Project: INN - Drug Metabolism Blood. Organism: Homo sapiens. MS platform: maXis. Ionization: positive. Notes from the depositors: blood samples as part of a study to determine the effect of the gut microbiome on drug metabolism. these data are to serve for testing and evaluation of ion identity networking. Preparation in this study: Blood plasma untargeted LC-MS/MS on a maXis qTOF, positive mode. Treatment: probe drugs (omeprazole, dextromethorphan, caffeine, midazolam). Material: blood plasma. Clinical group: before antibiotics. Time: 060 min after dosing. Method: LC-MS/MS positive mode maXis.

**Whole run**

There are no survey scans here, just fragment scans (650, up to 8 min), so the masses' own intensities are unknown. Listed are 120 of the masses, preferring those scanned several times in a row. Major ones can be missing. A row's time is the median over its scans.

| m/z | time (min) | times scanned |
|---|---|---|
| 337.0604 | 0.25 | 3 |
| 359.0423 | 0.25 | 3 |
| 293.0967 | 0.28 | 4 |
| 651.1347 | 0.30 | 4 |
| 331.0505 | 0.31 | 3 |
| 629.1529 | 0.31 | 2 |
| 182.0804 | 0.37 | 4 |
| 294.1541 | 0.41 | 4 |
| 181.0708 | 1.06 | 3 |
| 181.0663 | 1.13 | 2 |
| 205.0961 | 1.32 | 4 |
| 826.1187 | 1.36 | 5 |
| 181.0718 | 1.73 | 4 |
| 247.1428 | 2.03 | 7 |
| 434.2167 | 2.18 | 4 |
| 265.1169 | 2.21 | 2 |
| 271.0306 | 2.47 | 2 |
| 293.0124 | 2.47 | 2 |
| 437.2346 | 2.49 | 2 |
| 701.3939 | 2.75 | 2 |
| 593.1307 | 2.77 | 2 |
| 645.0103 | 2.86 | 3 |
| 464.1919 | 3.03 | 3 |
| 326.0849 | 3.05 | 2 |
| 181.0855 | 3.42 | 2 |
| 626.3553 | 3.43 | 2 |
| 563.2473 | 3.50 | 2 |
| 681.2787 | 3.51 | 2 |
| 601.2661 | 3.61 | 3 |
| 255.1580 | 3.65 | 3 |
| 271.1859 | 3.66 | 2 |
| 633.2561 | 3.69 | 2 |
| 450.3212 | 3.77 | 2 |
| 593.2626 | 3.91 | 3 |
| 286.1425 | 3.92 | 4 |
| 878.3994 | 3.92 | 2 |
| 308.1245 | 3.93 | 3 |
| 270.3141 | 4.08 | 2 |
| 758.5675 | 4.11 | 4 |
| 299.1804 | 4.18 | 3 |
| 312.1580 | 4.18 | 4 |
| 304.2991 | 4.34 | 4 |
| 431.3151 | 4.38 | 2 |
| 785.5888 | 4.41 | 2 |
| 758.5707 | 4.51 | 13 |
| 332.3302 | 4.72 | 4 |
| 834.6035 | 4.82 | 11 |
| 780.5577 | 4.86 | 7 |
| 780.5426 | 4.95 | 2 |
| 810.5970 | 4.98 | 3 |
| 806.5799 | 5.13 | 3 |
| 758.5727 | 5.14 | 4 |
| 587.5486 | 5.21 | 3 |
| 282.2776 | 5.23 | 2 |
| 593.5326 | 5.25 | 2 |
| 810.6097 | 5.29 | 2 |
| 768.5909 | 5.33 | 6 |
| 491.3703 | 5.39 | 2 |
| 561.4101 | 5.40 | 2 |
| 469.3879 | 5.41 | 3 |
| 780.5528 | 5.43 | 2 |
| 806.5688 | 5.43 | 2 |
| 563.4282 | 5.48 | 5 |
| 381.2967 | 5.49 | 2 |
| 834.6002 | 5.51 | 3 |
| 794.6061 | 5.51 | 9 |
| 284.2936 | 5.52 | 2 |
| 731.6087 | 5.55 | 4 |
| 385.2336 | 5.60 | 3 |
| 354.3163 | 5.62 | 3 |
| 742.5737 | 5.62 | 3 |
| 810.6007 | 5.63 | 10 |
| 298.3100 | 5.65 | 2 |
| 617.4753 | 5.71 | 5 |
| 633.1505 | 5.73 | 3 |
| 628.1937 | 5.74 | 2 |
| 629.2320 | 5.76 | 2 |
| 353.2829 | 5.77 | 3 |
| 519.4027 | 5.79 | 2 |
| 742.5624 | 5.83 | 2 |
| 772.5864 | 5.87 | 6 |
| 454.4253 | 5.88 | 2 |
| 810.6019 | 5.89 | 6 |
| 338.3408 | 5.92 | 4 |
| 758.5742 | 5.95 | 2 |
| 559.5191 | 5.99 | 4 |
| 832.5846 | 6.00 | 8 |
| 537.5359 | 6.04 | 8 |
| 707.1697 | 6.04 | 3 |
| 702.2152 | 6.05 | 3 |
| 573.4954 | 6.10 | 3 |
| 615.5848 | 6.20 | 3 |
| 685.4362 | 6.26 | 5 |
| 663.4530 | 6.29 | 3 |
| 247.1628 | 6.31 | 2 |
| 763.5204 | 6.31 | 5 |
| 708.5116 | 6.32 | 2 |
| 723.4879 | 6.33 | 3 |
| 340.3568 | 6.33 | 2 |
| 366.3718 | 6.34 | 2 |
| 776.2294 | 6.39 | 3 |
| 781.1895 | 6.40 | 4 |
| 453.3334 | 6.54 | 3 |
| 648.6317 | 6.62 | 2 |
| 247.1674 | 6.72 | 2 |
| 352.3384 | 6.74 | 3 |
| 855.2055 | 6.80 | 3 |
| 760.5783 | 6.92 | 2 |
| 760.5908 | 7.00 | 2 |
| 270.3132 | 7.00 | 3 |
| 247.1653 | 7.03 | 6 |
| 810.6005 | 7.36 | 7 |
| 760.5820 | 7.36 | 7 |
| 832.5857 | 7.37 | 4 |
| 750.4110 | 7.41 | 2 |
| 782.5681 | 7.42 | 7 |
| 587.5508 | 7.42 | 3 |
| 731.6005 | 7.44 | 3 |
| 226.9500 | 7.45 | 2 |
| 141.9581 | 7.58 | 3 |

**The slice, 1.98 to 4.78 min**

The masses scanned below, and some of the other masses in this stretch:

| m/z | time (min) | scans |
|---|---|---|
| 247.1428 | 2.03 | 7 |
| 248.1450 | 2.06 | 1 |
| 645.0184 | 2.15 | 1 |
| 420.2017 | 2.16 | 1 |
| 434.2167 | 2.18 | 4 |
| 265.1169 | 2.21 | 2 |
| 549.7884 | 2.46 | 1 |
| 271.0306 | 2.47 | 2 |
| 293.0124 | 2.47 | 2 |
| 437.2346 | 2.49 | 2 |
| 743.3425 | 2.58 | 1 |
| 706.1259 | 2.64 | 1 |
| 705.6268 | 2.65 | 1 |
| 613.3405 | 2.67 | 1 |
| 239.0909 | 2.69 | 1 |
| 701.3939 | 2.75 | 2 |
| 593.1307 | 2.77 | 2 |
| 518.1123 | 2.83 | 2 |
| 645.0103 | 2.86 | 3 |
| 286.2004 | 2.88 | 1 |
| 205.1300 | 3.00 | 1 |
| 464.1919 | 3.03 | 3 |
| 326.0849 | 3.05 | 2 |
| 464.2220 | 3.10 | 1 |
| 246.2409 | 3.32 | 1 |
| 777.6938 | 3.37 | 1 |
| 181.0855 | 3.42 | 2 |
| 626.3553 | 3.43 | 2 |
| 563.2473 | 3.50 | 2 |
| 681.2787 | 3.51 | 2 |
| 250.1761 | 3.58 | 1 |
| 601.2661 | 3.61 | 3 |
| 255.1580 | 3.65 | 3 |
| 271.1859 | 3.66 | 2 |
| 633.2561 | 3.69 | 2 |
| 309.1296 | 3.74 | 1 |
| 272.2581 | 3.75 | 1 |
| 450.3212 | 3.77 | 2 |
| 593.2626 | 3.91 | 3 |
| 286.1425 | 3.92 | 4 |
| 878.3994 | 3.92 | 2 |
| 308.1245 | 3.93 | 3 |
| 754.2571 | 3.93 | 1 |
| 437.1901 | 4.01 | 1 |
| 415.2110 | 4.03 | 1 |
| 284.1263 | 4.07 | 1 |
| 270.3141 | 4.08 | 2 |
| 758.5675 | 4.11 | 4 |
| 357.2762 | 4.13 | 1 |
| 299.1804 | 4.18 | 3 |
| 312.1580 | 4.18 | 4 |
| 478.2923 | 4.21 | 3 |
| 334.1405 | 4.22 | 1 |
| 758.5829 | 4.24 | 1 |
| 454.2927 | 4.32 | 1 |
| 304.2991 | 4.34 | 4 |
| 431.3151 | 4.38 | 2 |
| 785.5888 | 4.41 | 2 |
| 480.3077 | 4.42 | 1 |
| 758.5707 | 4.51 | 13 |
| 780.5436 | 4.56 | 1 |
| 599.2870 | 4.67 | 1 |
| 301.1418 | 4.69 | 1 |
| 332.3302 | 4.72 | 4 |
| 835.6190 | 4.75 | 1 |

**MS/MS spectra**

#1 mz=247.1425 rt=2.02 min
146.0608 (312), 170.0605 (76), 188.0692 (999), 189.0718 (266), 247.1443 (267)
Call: Ion formula C14H19N2O2+; adduct and structure open. (p = 1.00).
Assigned peaks:
247.1443 C14H19N2O2+ (precursor)
188.0692 C11H10NO2+ (loss of C3H9N)
170.0605 C11H8NO+
146.0608 C9H8NO+

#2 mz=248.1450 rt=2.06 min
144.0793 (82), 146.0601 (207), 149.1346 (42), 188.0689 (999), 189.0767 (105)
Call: Ion formula C14H19N2O2+; adduct and structure open. The selected precursor is its M+1 isotope peak. (p = 0.95)

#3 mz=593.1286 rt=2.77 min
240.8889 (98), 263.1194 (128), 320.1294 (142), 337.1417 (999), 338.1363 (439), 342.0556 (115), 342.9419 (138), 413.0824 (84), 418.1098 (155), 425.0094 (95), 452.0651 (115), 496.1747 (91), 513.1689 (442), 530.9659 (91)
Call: Best ion formula, uncertain: C25H30NaO13S+. This scan alone may not settle the call. (p = 0.72).
Assigned peaks:
513.1689 C25H30NaO10+ (loss of SO3)

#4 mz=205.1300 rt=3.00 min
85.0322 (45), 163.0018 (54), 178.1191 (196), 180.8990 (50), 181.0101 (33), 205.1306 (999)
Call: Ion formula C10H18N2NaO+; adduct and structure open. This scan alone may not settle the call. (p = 0.92).
Assigned peaks:
205.1306 C10H18N2NaO+ (precursor)
178.1191 C9H17NNaO+ (loss of HCN)

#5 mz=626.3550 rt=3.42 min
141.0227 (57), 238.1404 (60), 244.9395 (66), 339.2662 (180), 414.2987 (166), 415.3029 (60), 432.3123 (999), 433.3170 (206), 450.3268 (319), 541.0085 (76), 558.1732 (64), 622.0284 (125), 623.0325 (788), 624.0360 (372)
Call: Likely formula C32H51NO11 ([M+H]+, ion C32H52NO11+). (p = 0.94). Class: Steroids and steroid derivatives.
Assigned peaks:
450.3268 C26H44NO5+
432.3123 C26H42NO4+
414.2987 C26H40NO3+
339.2662 C24H35O+
Candidates for C32H51NO11 [M+H]+, with the chance of each:
Glycochenodeoxycholic acid 3-glucuronide, CC(CCC(=O)NCC(=O)O)C1CCC2C3C(O)CC4CC(OC5OC(C(=O)O)C(O)C(O)C5O)CCC4(C)C3CCC12C (0.24)
CC(CCC(=O)NCC(=O)O)C1CCC2C3CCC4CC(OC5OC(C(=O)O)C(O)C(O)C5O)CCC4(C)C3CC(O)C12C (in silico) (0.05)
none of these (0.71)

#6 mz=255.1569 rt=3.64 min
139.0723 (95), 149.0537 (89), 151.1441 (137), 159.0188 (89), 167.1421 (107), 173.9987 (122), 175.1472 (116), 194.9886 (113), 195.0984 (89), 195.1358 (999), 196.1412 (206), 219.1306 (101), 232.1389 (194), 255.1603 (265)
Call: Ion formula C12H24NaO4+; adduct and structure open. (p = 0.92).
Assigned peaks:
195.1358 C10H20NaO2+ (loss of C2H4O2)
195.0984 C9H16NaO3+ (loss of C3H8O)
139.0723 C6H12NaO2+

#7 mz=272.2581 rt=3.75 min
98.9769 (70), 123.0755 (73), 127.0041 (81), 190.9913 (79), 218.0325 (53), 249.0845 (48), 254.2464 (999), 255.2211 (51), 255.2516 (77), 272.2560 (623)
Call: Ion formula C16H34NO2+; adduct and structure open. (p = 0.90).
Assigned peaks:
272.2560 C16H34NO2+ (precursor)
254.2464 C16H32NO+ (loss of H2O)
Candidates for C16H33NO2 [M+H]+, with the chance of each:
3-dehydrohexadecasphinganine, CCCCCCCCCCCCCC(=O)C(N)CO (0.20)
none of these (0.80)

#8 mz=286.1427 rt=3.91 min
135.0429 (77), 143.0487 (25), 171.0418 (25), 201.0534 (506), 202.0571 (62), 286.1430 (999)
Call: C17H19NO3, seen as [M+H]+. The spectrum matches Piperine, C1CCN(C(=O)C=CC=Cc2ccc3c(c2)OCO3)CC1 (MSI level 2).
Assigned peaks:
286.1430 C17H20NO3+ (precursor)
201.0534 C12H9O3+ (*C(=O)C=CC=Cc1ccc2c(c1)OCO2)
143.0487 C10H7O+
135.0429 C8H7O2+

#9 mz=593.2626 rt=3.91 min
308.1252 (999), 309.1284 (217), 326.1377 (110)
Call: Comes out with scan 8, and the two masses fit one molecule, C17H19NO3, as [M+H]+ there and [2M+Na]+ here. That would make the ion C34H38N2NaO6+.

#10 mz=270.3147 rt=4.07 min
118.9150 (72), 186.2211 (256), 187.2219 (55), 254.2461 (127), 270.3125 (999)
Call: Ion formula C18H40N+; adduct and structure open. (p = 0.91).
Assigned peaks:
270.3125 C18H40N+ (precursor)
186.2211 C12H28N+ (loss of C6H12)

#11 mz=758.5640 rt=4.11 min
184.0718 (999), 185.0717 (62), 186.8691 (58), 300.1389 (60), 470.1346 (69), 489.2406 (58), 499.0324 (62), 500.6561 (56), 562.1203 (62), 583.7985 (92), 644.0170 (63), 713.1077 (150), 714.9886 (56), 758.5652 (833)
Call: Best ion formula, uncertain: C42H81NO8P+. (p = 0.56).
Assigned peaks:
758.5652 C42H81NO8P+ (precursor)
184.0718 C5H15NO4P+

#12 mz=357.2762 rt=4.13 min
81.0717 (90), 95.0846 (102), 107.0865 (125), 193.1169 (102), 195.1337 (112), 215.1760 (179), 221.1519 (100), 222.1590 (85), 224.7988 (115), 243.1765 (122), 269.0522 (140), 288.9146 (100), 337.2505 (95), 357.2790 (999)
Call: Ion formula C24H37O2+; adduct and structure open. This scan alone may not settle the call.

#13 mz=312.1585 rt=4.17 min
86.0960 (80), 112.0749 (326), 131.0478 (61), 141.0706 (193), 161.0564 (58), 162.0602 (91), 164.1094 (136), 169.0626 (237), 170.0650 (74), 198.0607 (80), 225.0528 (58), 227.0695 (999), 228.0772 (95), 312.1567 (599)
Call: Tentatively Piperettine, O=C(C=CC=CC=Cc1ccc2c(c1)OCO2)N1CCCCC1 (C19H21NO3, [M+H]+). This scan alone may not settle the call. (p = 0.62).
Assigned peaks:
312.1567 C19H22NO3+ (precursor)
227.0695 C14H11O3+ (loss of C5H11N)
225.0528 C14H9O3+ (loss of C5H13N)
141.0706 C11H9+
131.0478 C9H7O+
112.0749 C6H10NO+
86.0960 C5H12N+
Candidates for C19H21NO3 [M+H]+, with the chance of each:
Piperettine, O=C(C=CC=CC=Cc1ccc2c(c1)OCO2)N1CCCCC1 (0.62)
none of these (0.38)

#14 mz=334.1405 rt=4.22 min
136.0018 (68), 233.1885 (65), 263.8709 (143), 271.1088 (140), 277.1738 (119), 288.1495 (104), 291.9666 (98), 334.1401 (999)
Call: Appears at about the same time as scan 13, and the two masses fit one molecule, C19H21NO3, as [M+H]+ there and [M+Na]+ here. That would make the ion C19H21NNaO3+.

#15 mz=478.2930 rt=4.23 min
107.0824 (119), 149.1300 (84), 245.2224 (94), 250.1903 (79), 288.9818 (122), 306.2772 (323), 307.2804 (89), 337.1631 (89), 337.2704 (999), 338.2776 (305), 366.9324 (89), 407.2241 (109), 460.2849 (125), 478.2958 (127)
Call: Fragments are those of a lysophosphatidylethanolamine. Mass fits LPE 18:2, C23H44NO7P, as [M+H]+.
Assigned peaks:
478.2958 C23H45NO7P+ (precursor)
460.2849 C23H43NO6P+ (loss of H2O)
337.2704 C21H37O3+
306.2772 C20H36NO+

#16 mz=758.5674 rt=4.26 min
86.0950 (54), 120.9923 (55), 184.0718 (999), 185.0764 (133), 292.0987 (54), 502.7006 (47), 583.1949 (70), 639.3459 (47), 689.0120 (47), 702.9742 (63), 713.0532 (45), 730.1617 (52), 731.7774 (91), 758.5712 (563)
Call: [M+H]+ of PC 34:2, C42H80NO8P (rule-based lipid annotation).
Assigned peaks:
758.5712 C42H81NO8P+ (precursor)
184.0718 C5H15NO4P+
86.0950 C5H12N+

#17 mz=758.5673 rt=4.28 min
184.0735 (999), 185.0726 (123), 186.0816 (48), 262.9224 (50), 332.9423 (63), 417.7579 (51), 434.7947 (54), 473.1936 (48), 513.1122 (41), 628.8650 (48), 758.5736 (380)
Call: [M+H]+ of PC 34:2, C42H80NO8P (rule-based lipid annotation). Sum composition; the individual chains are not resolved.
Assigned peaks:
758.5736 C42H81NO8P+ (precursor)
184.0735 C5H15NO4P+

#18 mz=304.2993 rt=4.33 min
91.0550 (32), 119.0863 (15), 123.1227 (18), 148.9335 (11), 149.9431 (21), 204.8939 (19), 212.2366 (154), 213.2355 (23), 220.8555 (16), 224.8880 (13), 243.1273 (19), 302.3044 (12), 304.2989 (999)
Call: Likely Benzododecinium, CCCCCCCCCCCC[N+](C)(C)Cc1ccccc1 or a close isomer (C21H38N, [M]+). This scan alone may not settle the call. (p = 0.79).
Assigned peaks:
304.2989 C21H38N+ (precursor)
212.2366 C14H30N+ (loss of C7H8)
119.0863 C9H11+
91.0550 C7H7+
Candidates for C21H38N [M]+, with the chance of each:
Benzododecinium, CCCCCCCCCCCC[N+](C)(C)Cc1ccccc1 (0.35)
benzyl-decyl-diethylazanium, CCCCCCCCCC[N+](CC)(CC)Cc1ccccc1 (0.05)
none of these (0.60)

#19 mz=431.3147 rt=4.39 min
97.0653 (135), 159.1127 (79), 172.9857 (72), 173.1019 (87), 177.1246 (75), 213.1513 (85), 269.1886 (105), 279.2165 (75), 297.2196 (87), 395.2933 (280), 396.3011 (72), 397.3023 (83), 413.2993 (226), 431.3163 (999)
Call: Ion formula C27H43O4+; adduct and structure open.

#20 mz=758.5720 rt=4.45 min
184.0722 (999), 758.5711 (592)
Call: PC 34:2, C42H80NO8P, [M+H]+; phosphatidylcholine by its class-specific fragments. Only the total of carbons and double bonds is known.
Assigned peaks:
758.5711 C42H81NO8P+ (precursor)
184.0722 C5H15NO4P+

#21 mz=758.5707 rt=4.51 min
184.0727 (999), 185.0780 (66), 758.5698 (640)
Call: Level 3: PC 34:2 | C42H80NO8P | [M+H]+.
Assigned peaks:
758.5698 C42H81NO8P+ (precursor)
184.0727 C5H15NO4P+

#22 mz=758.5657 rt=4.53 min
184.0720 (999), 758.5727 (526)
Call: phosphatidylcholine; PC 34:2; C42H80NO8P; [M+H]+.
Assigned peaks:
758.5727 C42H81NO8P+ (precursor)
184.0720 C5H15NO4P+

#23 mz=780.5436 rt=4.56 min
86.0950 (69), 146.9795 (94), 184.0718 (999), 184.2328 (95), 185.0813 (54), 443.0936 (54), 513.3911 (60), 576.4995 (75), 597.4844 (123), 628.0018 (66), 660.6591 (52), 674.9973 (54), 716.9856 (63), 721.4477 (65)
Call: Ion formula C42H80NNaO8P+; adduct and structure open. (p = 0.93). Class: Glycerophospholipids. Another ion of the same compound would help confirm this.
Assigned peaks:
185.0813 C9H13O4+
86.0950 C5H12N+

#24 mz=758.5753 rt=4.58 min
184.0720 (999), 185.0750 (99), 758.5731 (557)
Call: Likely formula C42H80NO8P ([M+H]+, ion C42H81NO8P+). (p = 0.93).
Assigned peaks:
184.0720 C5H15NO4P+

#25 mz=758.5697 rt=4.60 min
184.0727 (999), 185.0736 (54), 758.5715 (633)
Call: PC 34:2, C42H80NO8P, [M+H]+; phosphatidylcholine by its class-specific fragments.
Assigned peaks:
758.5715 C42H81NO8P+ (precursor)
184.0727 C5H15NO4P+

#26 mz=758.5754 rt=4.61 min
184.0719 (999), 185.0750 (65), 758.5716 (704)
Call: Lipid PC 34:2 (C42H80NO8P, [M+H]+); chains and positions are not fixed. (p = 1.00).
Assigned peaks:
758.5716 C42H81NO8P+ (precursor)
184.0719 C5H15NO4P+

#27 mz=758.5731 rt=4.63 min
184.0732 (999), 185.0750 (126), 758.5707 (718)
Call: Fragments are those of a phosphatidylcholine. Mass fits PC 34:2, C42H80NO8P, as [M+H]+.
Assigned peaks:
758.5707 C42H81NO8P+ (precursor)
184.0732 C5H15NO4P+

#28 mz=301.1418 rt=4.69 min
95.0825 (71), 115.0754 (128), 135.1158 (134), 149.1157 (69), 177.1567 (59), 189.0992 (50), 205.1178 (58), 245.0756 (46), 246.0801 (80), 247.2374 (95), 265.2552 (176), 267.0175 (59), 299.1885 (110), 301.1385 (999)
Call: Best ion formula, uncertain: C16H22NaO4+. This scan alone may not settle the call.

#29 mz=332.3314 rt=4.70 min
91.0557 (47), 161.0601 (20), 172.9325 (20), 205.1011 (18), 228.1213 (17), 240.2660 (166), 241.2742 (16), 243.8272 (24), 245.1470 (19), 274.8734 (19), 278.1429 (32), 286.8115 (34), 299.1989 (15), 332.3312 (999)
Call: Benzyl-dimethyl-tetradecylammonium, CCCCCCCCCCCCCC[N+](C)(C)Cc1ccccc1 or a close isomer (C23H42N, [M]+). (p = 1.00).
Assigned peaks:
332.3312 C23H42N+ (precursor)
240.2660 C16H34N+ (loss of C7H8)
91.0557 C7H7+
Candidates, with the chance of each:
Benzyl-dimethyl-tetradecylammonium, CCCCCCCCCCCCCC[N+](C)(C)Cc1ccccc1 as [M]+ (0.39)
Piptamine(antibiotic), CCCCCCCCCCCCCCCN(C)Cc1ccccc1 as [M+H]+ (0.04)
N-benzylhexadecan-1-amine, CCCCCCCCCCCCCCCCNCc1ccccc1 as [M+H]+ (0.04)
none of these (0.53)

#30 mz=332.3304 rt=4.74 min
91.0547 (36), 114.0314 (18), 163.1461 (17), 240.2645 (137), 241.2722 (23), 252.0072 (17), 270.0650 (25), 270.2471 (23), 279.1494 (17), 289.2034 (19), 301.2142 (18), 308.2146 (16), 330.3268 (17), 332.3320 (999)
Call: Best ion formula, uncertain: C23H42N+.

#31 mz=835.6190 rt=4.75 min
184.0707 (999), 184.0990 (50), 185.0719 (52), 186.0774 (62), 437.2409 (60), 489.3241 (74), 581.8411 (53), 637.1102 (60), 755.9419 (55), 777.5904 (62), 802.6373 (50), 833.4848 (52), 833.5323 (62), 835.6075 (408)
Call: A weak lead: PC 36:2;O2, C44H84NO10P, [M+NH4]+. (p = 0.58).
Assigned peaks:
835.6075 C44H88N2O10P+ (precursor)
489.3241 C22H50O9P+

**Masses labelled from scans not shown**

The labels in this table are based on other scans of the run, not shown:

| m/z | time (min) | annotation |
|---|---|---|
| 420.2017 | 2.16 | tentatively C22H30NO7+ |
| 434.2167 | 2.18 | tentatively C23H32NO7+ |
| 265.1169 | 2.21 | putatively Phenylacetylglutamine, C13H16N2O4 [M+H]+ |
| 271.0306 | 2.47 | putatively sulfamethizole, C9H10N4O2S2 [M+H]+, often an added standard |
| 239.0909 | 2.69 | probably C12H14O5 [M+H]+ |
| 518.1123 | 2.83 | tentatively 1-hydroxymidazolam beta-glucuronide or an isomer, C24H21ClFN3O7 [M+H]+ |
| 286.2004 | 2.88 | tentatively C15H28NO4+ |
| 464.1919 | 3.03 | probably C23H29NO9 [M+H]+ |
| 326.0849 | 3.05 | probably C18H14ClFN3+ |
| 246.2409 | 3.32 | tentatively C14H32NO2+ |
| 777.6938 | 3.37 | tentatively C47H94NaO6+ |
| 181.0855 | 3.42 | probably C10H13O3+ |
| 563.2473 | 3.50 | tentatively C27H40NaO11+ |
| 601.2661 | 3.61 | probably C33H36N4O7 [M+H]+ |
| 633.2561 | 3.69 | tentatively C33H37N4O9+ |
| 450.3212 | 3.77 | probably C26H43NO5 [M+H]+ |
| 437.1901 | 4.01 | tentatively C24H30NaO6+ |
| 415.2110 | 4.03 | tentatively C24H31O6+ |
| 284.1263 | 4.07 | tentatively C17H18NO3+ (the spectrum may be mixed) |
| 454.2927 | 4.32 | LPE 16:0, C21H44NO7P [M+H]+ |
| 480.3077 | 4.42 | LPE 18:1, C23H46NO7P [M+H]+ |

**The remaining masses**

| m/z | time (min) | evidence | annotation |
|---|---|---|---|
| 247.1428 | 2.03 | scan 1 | C14H19N2O2+ |
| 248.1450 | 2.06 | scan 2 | perhaps an isotope peak of C14H19N2O2+ |
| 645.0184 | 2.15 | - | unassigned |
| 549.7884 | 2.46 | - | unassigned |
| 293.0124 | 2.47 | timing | probably [M+Na]+ of the molecule that gives 271.0306 (putatively sulfamethizole), often an added standard |
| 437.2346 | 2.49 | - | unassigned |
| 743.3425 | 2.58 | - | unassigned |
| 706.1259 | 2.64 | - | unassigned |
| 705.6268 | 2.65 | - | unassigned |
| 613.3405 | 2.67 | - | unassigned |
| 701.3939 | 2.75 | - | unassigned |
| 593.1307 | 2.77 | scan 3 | tentatively C25H30NaO13S+ |
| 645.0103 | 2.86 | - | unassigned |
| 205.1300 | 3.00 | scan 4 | probably C10H18N2NaO+ |
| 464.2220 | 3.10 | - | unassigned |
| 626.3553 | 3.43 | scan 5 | probably C32H51NO11 [M+H]+ |
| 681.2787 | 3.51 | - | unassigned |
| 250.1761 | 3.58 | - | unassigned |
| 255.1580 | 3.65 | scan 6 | C12H24NaO4+ |
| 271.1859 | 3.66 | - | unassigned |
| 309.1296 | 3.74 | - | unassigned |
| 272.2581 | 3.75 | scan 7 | C16H34NO2+ |
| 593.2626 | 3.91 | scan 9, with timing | probably [2M+Na]+ of the molecule that gives 286.1425 (putatively Piperine) |
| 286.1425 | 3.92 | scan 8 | putatively Piperine, C17H19NO3 [M+H]+ |
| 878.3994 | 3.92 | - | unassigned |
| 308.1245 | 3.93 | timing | probably [M+Na]+ of the molecule that gives 286.1425 (putatively Piperine) |
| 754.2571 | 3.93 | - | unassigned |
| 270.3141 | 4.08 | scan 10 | C18H40N+ |
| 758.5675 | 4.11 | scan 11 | tentatively C42H81NO8P+ |
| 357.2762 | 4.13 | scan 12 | probably C24H37O2+ |
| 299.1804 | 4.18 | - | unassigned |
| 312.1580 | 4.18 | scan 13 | tentatively Piperettine, C19H21NO3 [M+H]+ |
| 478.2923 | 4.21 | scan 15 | LPE 18:2, C23H44NO7P [M+H]+ |
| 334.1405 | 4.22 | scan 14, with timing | probably [M+Na]+ of the molecule that gives 312.1580 (tentatively Piperettine) |
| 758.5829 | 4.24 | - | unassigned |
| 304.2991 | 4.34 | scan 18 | likely Benzododecinium or an isomer, C21H38N [M]+, usually a lab contaminant |
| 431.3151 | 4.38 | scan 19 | probably C27H43O4+ |
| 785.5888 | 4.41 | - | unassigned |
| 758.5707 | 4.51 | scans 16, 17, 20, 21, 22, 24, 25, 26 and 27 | PC 34:2, C42H80NO8P [M+H]+ |
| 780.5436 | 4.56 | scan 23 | probably C42H80NNaO8P+ |
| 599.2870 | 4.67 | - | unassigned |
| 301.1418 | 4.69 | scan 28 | tentatively C16H22NaO4+ |
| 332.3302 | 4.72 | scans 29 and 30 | Benzyl-dimethyl-tetradecylammonium or an isomer, C23H42N [M]+, usually a lab contaminant |
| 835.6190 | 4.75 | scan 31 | tentatively PC 36:2;O2, C44H84NO10P [M+NH4]+ |

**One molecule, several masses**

- At 2.47 min, 2 masses probably come from one molecule, putatively sulfamethizole (C9H10N4O2S2), often an added standard: 271.0306 [M+H]+ and 293.0124 [M+Na]+.
- At 3.92 min, 3 masses probably come from one molecule, putatively Piperine (C17H19NO3): 286.1425 [M+H]+, 308.1245 [M+Na]+ and 593.2626 [2M+Na]+.
- At 4.18 min, 2 masses probably come from one molecule, tentatively Piperettine (C19H21NO3): 312.1580 [M+H]+ and 334.1405 [M+Na]+.